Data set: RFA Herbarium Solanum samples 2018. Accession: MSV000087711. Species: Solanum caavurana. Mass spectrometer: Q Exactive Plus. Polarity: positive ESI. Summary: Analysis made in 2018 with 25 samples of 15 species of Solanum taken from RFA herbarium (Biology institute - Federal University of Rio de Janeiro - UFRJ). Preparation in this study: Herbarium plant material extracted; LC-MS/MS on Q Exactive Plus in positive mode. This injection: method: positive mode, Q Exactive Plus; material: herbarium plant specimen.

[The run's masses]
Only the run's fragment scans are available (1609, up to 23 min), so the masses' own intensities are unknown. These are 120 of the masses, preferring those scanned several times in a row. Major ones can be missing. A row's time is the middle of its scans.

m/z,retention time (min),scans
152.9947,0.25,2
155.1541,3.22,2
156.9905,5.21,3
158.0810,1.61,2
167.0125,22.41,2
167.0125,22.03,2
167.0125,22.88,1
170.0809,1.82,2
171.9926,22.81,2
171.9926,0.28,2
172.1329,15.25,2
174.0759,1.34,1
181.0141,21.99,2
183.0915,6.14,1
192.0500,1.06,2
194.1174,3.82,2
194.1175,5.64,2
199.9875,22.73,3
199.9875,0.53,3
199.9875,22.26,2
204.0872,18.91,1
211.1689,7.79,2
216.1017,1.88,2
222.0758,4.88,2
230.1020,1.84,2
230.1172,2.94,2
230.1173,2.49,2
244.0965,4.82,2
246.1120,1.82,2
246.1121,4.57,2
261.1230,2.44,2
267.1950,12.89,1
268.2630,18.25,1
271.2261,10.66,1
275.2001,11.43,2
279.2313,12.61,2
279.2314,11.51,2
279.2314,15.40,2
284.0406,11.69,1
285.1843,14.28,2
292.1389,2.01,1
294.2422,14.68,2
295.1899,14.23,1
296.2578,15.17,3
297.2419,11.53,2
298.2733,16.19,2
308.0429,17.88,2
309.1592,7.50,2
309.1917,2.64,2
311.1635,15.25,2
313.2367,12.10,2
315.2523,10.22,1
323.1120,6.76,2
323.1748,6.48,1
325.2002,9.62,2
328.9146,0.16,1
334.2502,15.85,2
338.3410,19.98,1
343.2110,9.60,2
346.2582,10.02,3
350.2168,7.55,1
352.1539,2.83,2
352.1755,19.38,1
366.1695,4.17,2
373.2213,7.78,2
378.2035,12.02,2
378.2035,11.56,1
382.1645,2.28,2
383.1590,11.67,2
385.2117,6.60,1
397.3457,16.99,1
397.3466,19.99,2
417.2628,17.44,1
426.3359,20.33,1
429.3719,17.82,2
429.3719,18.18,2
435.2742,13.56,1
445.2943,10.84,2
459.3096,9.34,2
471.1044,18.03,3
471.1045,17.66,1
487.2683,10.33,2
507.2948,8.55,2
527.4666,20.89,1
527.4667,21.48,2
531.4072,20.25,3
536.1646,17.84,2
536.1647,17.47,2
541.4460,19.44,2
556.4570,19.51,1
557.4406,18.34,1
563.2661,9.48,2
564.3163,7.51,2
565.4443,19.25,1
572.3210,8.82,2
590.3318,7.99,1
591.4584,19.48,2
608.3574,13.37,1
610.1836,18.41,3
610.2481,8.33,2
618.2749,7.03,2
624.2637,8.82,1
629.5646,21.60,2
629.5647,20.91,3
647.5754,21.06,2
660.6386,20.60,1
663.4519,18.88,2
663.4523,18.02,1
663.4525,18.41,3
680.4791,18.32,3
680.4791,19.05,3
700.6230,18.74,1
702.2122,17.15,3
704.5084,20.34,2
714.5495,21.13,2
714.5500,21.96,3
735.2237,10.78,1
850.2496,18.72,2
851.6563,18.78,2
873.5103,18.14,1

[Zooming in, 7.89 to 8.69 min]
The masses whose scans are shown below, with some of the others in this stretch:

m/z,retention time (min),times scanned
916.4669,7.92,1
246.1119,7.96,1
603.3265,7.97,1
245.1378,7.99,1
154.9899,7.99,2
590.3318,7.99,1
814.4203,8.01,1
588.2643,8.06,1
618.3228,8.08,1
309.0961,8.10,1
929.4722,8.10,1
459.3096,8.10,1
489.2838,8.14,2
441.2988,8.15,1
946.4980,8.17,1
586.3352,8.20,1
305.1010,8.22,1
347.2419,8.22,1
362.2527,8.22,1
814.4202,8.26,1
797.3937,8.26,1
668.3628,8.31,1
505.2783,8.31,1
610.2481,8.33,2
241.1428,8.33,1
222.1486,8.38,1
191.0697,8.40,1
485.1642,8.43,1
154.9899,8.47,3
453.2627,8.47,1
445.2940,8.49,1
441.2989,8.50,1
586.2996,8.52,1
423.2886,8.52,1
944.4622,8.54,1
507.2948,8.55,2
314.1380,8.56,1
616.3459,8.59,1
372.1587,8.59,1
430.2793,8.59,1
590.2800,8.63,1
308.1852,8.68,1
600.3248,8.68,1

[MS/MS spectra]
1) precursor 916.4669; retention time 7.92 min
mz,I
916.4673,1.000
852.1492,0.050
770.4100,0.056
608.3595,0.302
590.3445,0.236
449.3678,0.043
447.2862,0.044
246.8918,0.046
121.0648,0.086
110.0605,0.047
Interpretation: Neutral losses: C6H10O4 to 770.4100. By mass alone: 121.0648 C8H9O+.

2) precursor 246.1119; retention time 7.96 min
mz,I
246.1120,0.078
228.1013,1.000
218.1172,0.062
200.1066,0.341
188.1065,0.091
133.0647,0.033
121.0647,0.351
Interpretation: The ion is C14H16NO3+.

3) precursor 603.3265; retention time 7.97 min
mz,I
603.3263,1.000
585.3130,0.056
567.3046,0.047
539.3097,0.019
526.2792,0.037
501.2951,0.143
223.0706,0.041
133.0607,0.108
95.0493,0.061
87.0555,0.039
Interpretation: By mass alone: 95.0493 C6H7O+, 87.0555 C3H7N2O+. Tentative formulas, best first: C32H47N2O9+ 0.79. The first would be C32H46N2O9 as [M+H]+.

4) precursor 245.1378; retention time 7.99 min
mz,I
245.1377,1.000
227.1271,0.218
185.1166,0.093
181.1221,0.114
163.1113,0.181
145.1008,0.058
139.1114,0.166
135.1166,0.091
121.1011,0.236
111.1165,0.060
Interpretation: C12H21O5+; most likely C12H20O5 as [M+H]+. No structure assigned.
Chance of each structure for C12H20O5 [M+H]+: Pandangolide 1a, CC1CCCCCC(O)C(=O)C(O)CC(=O)O1 0.09 | 6-[5-(carboxymethyl)oxolan-2-yl]hexanoic acid, O=C(O)CCCCCC1CCC(CC(=O)O)O1 0.05 | O=C(O)CCCCCCCC1OC(=O)CC1O 0.03 | something else 0.83

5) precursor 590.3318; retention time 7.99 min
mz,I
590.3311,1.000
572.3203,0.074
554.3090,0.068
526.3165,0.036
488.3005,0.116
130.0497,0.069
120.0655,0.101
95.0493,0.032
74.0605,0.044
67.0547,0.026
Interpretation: The ion is best explained as C32H48NO9+.

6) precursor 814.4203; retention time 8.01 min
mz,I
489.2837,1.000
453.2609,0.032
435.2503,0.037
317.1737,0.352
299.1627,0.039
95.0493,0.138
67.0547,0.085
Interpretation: C40H64NO16+; most likely C40H60O16 as [M+NH4]+. No structure assigned.

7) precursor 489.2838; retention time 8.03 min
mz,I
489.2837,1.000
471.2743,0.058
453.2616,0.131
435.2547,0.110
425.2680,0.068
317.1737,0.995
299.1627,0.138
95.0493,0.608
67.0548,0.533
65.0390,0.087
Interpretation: C28H41O7+; most likely C28H40O7 as [M+H]+. No structure assigned.
Chance of each structure for C28H40O7 [M+H]+: Viscosalactone B, CC1=C(CO)C(=O)OC(C(C)C2CCC3C4CC5OC56C(O)C(O)CC(=O)C6(C)C4CCC23C)C1 0.11 | CC1=C(CO)C(=O)OC(C(C)C2CCC3(O)C4CC5OC56CC(O)CC(=O)C6(C)C4CCC23C)C1 0.05 | CC1=C(CO)C(=O)OC(C(C)C2CCC3C4CC5OC56C(O)CCC(=O)C6(CO)C4CCC23C)C1 0.04 | something else 0.80

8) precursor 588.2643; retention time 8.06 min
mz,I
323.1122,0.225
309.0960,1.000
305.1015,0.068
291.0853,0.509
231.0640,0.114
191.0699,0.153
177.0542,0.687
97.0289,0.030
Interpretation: Tentative composition C27H42NO13+.

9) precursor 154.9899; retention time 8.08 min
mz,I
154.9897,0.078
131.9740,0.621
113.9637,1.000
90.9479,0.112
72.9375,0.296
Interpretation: Likely inorganic or metal-containing ion.

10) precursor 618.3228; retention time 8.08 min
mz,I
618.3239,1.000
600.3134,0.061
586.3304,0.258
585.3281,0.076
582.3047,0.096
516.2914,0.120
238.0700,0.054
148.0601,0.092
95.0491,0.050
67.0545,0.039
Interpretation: Neutral losses: H2O to 600.3134. By mass alone: 148.0601 C5H10NO4+, 95.0491 C6H7O+, 67.0545 C5H7+.

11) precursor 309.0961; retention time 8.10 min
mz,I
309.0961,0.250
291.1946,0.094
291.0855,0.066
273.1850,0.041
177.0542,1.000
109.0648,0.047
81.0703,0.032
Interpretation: The ion is C15H17O7+. Likely class: Cinnamic acids and derivatives.

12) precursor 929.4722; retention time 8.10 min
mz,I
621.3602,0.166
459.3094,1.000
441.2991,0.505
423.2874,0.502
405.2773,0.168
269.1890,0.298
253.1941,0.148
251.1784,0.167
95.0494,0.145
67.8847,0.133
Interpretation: Tentative composition C46H73O19+.
Chance of each structure for C46H72O19 [M+H]+: COC1OC2(C)C(C=C(C)C)C(O)OC3CC4C5CC=C6CC(OC7OC(CO)C(O)C(O)C7OC7OC(CO)C(O)C(O)C7OC7OC(C)C(O)C(O)C7O)CCC6(C)C5CCC14C32 0.14 | something else 0.86

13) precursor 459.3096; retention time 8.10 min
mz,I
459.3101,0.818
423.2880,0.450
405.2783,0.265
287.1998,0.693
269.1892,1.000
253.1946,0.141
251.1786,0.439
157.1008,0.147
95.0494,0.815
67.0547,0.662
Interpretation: The ion is C28H43O5+.

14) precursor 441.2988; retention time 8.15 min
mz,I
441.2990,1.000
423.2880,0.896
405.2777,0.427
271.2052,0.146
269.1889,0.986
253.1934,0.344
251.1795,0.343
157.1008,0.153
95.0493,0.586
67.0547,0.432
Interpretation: The ion is C28H41O4+.

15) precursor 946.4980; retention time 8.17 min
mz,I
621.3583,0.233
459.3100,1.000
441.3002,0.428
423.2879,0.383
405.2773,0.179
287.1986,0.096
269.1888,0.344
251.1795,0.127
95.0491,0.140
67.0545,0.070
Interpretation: Tentative composition C46H76NO19+.

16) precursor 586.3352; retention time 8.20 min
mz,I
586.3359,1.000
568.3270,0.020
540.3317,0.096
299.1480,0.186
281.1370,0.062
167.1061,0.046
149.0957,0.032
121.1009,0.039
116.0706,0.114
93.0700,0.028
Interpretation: By mass alone: 149.0957 C10H13O+, 121.1009 C9H13+, 116.0706 C5H10NO2+, 93.0700 C7H9+. Tentative formulas, best first: C33H48NO8+ 0.72.

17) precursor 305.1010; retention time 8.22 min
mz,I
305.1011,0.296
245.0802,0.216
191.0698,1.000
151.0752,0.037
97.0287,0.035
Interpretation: The ion is C16H17O6+.

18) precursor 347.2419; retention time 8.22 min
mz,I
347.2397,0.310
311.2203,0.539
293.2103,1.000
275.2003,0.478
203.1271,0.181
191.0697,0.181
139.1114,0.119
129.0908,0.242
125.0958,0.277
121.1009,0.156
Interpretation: C18H35O6+; most likely C18H34O6 as [M+H]+. No structure assigned.

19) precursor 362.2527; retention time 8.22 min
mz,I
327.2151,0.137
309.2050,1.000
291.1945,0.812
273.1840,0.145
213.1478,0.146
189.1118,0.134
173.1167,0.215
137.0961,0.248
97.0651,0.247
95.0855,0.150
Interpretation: C18H36NO6+; most likely C18H32O6 as [M+NH4]+. No structure assigned.

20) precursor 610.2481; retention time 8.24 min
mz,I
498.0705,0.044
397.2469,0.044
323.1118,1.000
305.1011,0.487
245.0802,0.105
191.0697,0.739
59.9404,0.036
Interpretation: C29H40NO13+; most likely C29H36O13 as [M+NH4]+. No structure assigned. Likely class: Cinnamic acids and derivatives.
Chance of each structure for C29H36O13 [M+NH4]+: COc1ccc(C=CC(=O)OCC2(O)COC(OCC3OC(OCc4ccccc4)C(O)C(O)C3O)C2O)cc1OC (in silico) 0.14 | something else 0.86

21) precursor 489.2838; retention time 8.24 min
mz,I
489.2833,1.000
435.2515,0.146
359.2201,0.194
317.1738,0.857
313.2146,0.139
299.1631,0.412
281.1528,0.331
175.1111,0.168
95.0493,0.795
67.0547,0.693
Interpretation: The ion is C28H41O7+.

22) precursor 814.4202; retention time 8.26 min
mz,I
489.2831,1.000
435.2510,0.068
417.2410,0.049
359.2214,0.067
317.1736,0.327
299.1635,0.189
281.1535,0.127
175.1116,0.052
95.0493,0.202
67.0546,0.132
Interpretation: C40H64NO16+; most likely C40H60O16 as [M+NH4]+. No structure assigned.

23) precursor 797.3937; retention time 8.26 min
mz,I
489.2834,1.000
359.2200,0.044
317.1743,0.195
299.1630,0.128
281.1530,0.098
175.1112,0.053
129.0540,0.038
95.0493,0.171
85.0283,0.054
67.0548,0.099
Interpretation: Appears at about the same time as scan 22, and the two masses fit one molecule, C40H60O16, as [M+NH4]+ there and [M+H]+ here. The ion is then C40H61O16+.

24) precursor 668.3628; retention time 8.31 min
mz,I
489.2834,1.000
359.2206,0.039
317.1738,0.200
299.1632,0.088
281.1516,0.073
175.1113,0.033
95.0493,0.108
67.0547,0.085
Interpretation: C34H54NO12+; most likely C34H50O12 as [M+NH4]+. No structure assigned.

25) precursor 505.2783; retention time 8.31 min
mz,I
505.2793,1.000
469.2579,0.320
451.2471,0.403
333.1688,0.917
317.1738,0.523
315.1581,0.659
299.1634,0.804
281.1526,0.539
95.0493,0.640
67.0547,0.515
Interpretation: C28H41O8+; most likely C28H40O8 as [M+H]+. No structure assigned.
Chance of each structure for C28H40O8 [M+H]+: CC1=C(CO)C(=O)OC(C(C)C2CCC3C4CC5OC56C(O)C(O)C(O)C(=O)C6(C)C4CCC23C)C1 (in silico) 0.14 | something else 0.86

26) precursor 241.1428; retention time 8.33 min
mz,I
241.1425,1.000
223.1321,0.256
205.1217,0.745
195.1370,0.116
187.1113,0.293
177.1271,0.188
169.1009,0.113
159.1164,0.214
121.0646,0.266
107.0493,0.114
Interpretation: C13H21O4+; most likely C13H20O4 as [M+H]+. No structure assigned.

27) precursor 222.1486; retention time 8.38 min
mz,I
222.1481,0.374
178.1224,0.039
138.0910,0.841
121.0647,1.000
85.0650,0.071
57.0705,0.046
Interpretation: The ion is C13H20NO2+.

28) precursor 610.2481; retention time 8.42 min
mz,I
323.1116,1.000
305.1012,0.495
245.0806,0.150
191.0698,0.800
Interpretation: C29H40NO13+; most likely C29H36O13 as [M+NH4]+. No structure assigned.
Chance of each structure for C29H36O13 [M+NH4]+: COc1ccc(C=CC(=O)OCC2(O)COC(OCC3OC(OCc4ccccc4)C(O)C(O)C3O)C2O)cc1OC (in silico) 0.14 | something else 0.86

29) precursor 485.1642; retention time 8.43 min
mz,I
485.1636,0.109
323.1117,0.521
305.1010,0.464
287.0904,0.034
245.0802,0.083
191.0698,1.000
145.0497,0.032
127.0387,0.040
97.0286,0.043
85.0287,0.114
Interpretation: The ion is C22H29O12+.
Chance of each structure for C22H30O13 [M+H-H2O]+: COc1ccc(C=CC(=O)OCC2(O)COC(OCC3OC(O)C(O)C(O)C3O)C2O)cc1OC 0.26 | something else 0.74

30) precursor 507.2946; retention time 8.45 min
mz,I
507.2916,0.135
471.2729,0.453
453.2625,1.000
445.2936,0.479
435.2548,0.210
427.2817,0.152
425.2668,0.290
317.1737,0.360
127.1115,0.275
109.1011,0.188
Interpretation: Neutral losses: 2 H2O to 471.2729, 3 H2O to 453.2625. C28H43O8+; most likely C28H42O8 as [M+H]+. No structure assigned.
Chance of each structure for C28H42O8 [M+H]+: CC1CC(C(C)(O)C2CCC3(O)C4=CC(=O)C5(O)CC(O)C(O)CC5(C)C4CCC23C)OC(=O)C1C 0.45 | something else 0.55

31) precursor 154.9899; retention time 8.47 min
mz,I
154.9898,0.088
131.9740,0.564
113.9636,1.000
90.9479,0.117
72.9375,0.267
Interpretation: Likely inorganic or metal-containing ion.

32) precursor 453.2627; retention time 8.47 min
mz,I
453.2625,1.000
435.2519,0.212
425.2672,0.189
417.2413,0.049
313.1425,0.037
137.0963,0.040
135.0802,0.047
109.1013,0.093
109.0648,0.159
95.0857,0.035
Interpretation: The ion is C28H37O5+.

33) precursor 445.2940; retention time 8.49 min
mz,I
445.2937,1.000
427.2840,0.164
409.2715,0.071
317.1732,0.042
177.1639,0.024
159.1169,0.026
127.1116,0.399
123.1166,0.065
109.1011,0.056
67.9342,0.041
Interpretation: The ion is C27H41O5+.

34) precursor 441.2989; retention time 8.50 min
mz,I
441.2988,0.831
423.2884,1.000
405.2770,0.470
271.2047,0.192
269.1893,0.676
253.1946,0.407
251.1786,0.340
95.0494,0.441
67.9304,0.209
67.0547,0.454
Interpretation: Neutral losses: H2O to 423.2884, 2 H2O to 405.2770. C28H41O4+; most likely C28H40O4 as [M+H]+. No structure assigned.
Chance of each structure: CC1=C(CO)C(=O)OC(C(C)C2CCC3C4CC=C5CCCC(=O)C5(C)C4CCC23C)C1 as [M+H]+ (in silico) 0.08 | Sominone, CC1=C(CO)C(=O)OC(C(C)C2CCC3C4CC=C5CC(O)CC(O)C5(C)C4CCC23C)C1 as [M+H-H2O]+ 0.07 | something else 0.85

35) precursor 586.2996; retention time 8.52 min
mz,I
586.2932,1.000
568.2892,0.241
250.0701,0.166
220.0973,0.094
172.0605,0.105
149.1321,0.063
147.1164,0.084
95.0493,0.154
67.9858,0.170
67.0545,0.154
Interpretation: Neutral losses: H2O to 568.2892. By mass alone: 172.0605 C7H10NO4+, 149.1321 C11H17+, 147.1164 C11H15+, 95.0493 C6H7O+, 67.0545 C5H7+.

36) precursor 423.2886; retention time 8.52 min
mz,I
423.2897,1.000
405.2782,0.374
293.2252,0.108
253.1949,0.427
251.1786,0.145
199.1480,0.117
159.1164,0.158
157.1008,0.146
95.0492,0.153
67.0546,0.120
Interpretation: The ion is C28H39O3+.

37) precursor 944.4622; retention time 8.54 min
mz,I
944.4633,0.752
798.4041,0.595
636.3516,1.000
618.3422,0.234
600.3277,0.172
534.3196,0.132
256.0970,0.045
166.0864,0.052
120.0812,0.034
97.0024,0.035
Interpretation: Neutral losses: C6H10O4 to 798.4041. By mass alone: 166.0864 C9H12NO2+.

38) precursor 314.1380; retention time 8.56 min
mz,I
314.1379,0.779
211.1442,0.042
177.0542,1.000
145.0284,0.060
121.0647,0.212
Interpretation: The ion is C18H20NO4+.

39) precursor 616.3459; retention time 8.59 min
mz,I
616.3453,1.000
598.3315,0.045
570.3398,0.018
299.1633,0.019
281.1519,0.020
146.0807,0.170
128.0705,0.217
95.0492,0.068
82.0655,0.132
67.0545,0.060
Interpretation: By mass alone: 146.0807 C6H12NO3+, 128.0705 C6H10NO2+, 95.0492 C6H7O+, 82.0655 C5H8N+, 67.0545 C5H7+.

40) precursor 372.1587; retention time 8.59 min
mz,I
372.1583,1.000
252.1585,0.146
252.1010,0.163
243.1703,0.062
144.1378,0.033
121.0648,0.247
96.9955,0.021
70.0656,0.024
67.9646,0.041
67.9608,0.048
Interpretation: By mass alone: 144.1378 C8H18NO+, 121.0648 C8H9O+.

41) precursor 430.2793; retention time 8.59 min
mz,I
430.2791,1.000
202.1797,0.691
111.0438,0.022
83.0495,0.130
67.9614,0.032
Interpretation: By mass alone: 83.0495 C5H7O+. Tentative formulas, best first: C22H40NO7+ 0.88.

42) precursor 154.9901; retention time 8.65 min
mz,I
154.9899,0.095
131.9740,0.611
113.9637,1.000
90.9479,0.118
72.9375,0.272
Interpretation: Likely inorganic or metal-containing ion.

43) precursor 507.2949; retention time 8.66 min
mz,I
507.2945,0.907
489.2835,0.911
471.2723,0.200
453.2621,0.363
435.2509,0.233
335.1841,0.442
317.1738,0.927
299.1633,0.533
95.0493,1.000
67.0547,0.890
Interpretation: C28H43O8+; most likely C28H42O8 as [M+H]+. No structure assigned.

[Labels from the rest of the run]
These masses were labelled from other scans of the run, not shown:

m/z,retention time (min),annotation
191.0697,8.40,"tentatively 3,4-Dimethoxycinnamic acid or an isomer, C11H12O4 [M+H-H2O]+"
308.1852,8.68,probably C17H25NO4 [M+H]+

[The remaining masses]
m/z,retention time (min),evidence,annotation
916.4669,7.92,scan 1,unassigned
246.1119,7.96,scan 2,C14H16NO3+
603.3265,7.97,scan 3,unassigned
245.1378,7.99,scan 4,probably C12H20O5 [M+H]+
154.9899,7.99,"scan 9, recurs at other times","probably an inorganic or metal-containing ion (perhaps background, or a peak's tail)"
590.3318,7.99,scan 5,C32H48NO9+
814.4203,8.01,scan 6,probably C40H60O16 [M+NH4]+
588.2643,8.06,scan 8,tentatively C27H42NO13+
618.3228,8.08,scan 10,unassigned
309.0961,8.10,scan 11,C15H17O7+
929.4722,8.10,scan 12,tentatively C46H73O19+
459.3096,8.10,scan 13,C28H43O5+
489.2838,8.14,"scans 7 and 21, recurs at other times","probably C28H40O7 [M+H]+ (perhaps background, or a peak's tail)"
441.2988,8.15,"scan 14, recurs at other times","C28H41O4+ (perhaps background, or a peak's tail)"
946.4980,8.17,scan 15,tentatively C46H76NO19+
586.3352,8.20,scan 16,unassigned
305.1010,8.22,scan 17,C16H17O6+
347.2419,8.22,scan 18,probably C18H34O6 [M+H]+
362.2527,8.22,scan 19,probably C18H32O6 [M+NH4]+
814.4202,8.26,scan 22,probably C40H60O16 [M+NH4]+
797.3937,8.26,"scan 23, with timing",probably [M+H]+ of the molecule that gives 814.4202 (C40H60O16)
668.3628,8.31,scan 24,probably C34H50O12 [M+NH4]+
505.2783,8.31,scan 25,probably C28H40O8 [M+H]+
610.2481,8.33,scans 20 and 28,probably C29H36O13 [M+NH4]+
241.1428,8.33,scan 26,probably C13H20O4 [M+H]+
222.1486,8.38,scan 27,C13H20NO2+
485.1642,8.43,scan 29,C22H29O12+
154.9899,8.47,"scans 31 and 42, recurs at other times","probably an inorganic or metal-containing ion (perhaps background, or a peak's tail)"
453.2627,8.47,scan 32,C28H37O5+
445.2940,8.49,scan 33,C27H41O5+
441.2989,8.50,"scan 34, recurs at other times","probably C28H40O4 [M+H]+ (perhaps background, or a peak's tail)"
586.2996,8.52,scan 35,unassigned
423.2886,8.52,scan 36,C28H39O3+
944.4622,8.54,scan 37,unassigned
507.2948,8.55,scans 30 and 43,probably C28H42O8 [M+H]+
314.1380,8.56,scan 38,C18H20NO4+
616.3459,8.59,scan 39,unassigned
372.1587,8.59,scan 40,unassigned
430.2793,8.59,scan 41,unassigned
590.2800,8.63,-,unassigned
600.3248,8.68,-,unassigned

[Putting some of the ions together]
- At 8.26 min, 2 masses probably come from one molecule, C40H60O16: 814.4202 [M+NH4]+ and 797.3937 [M+H]+.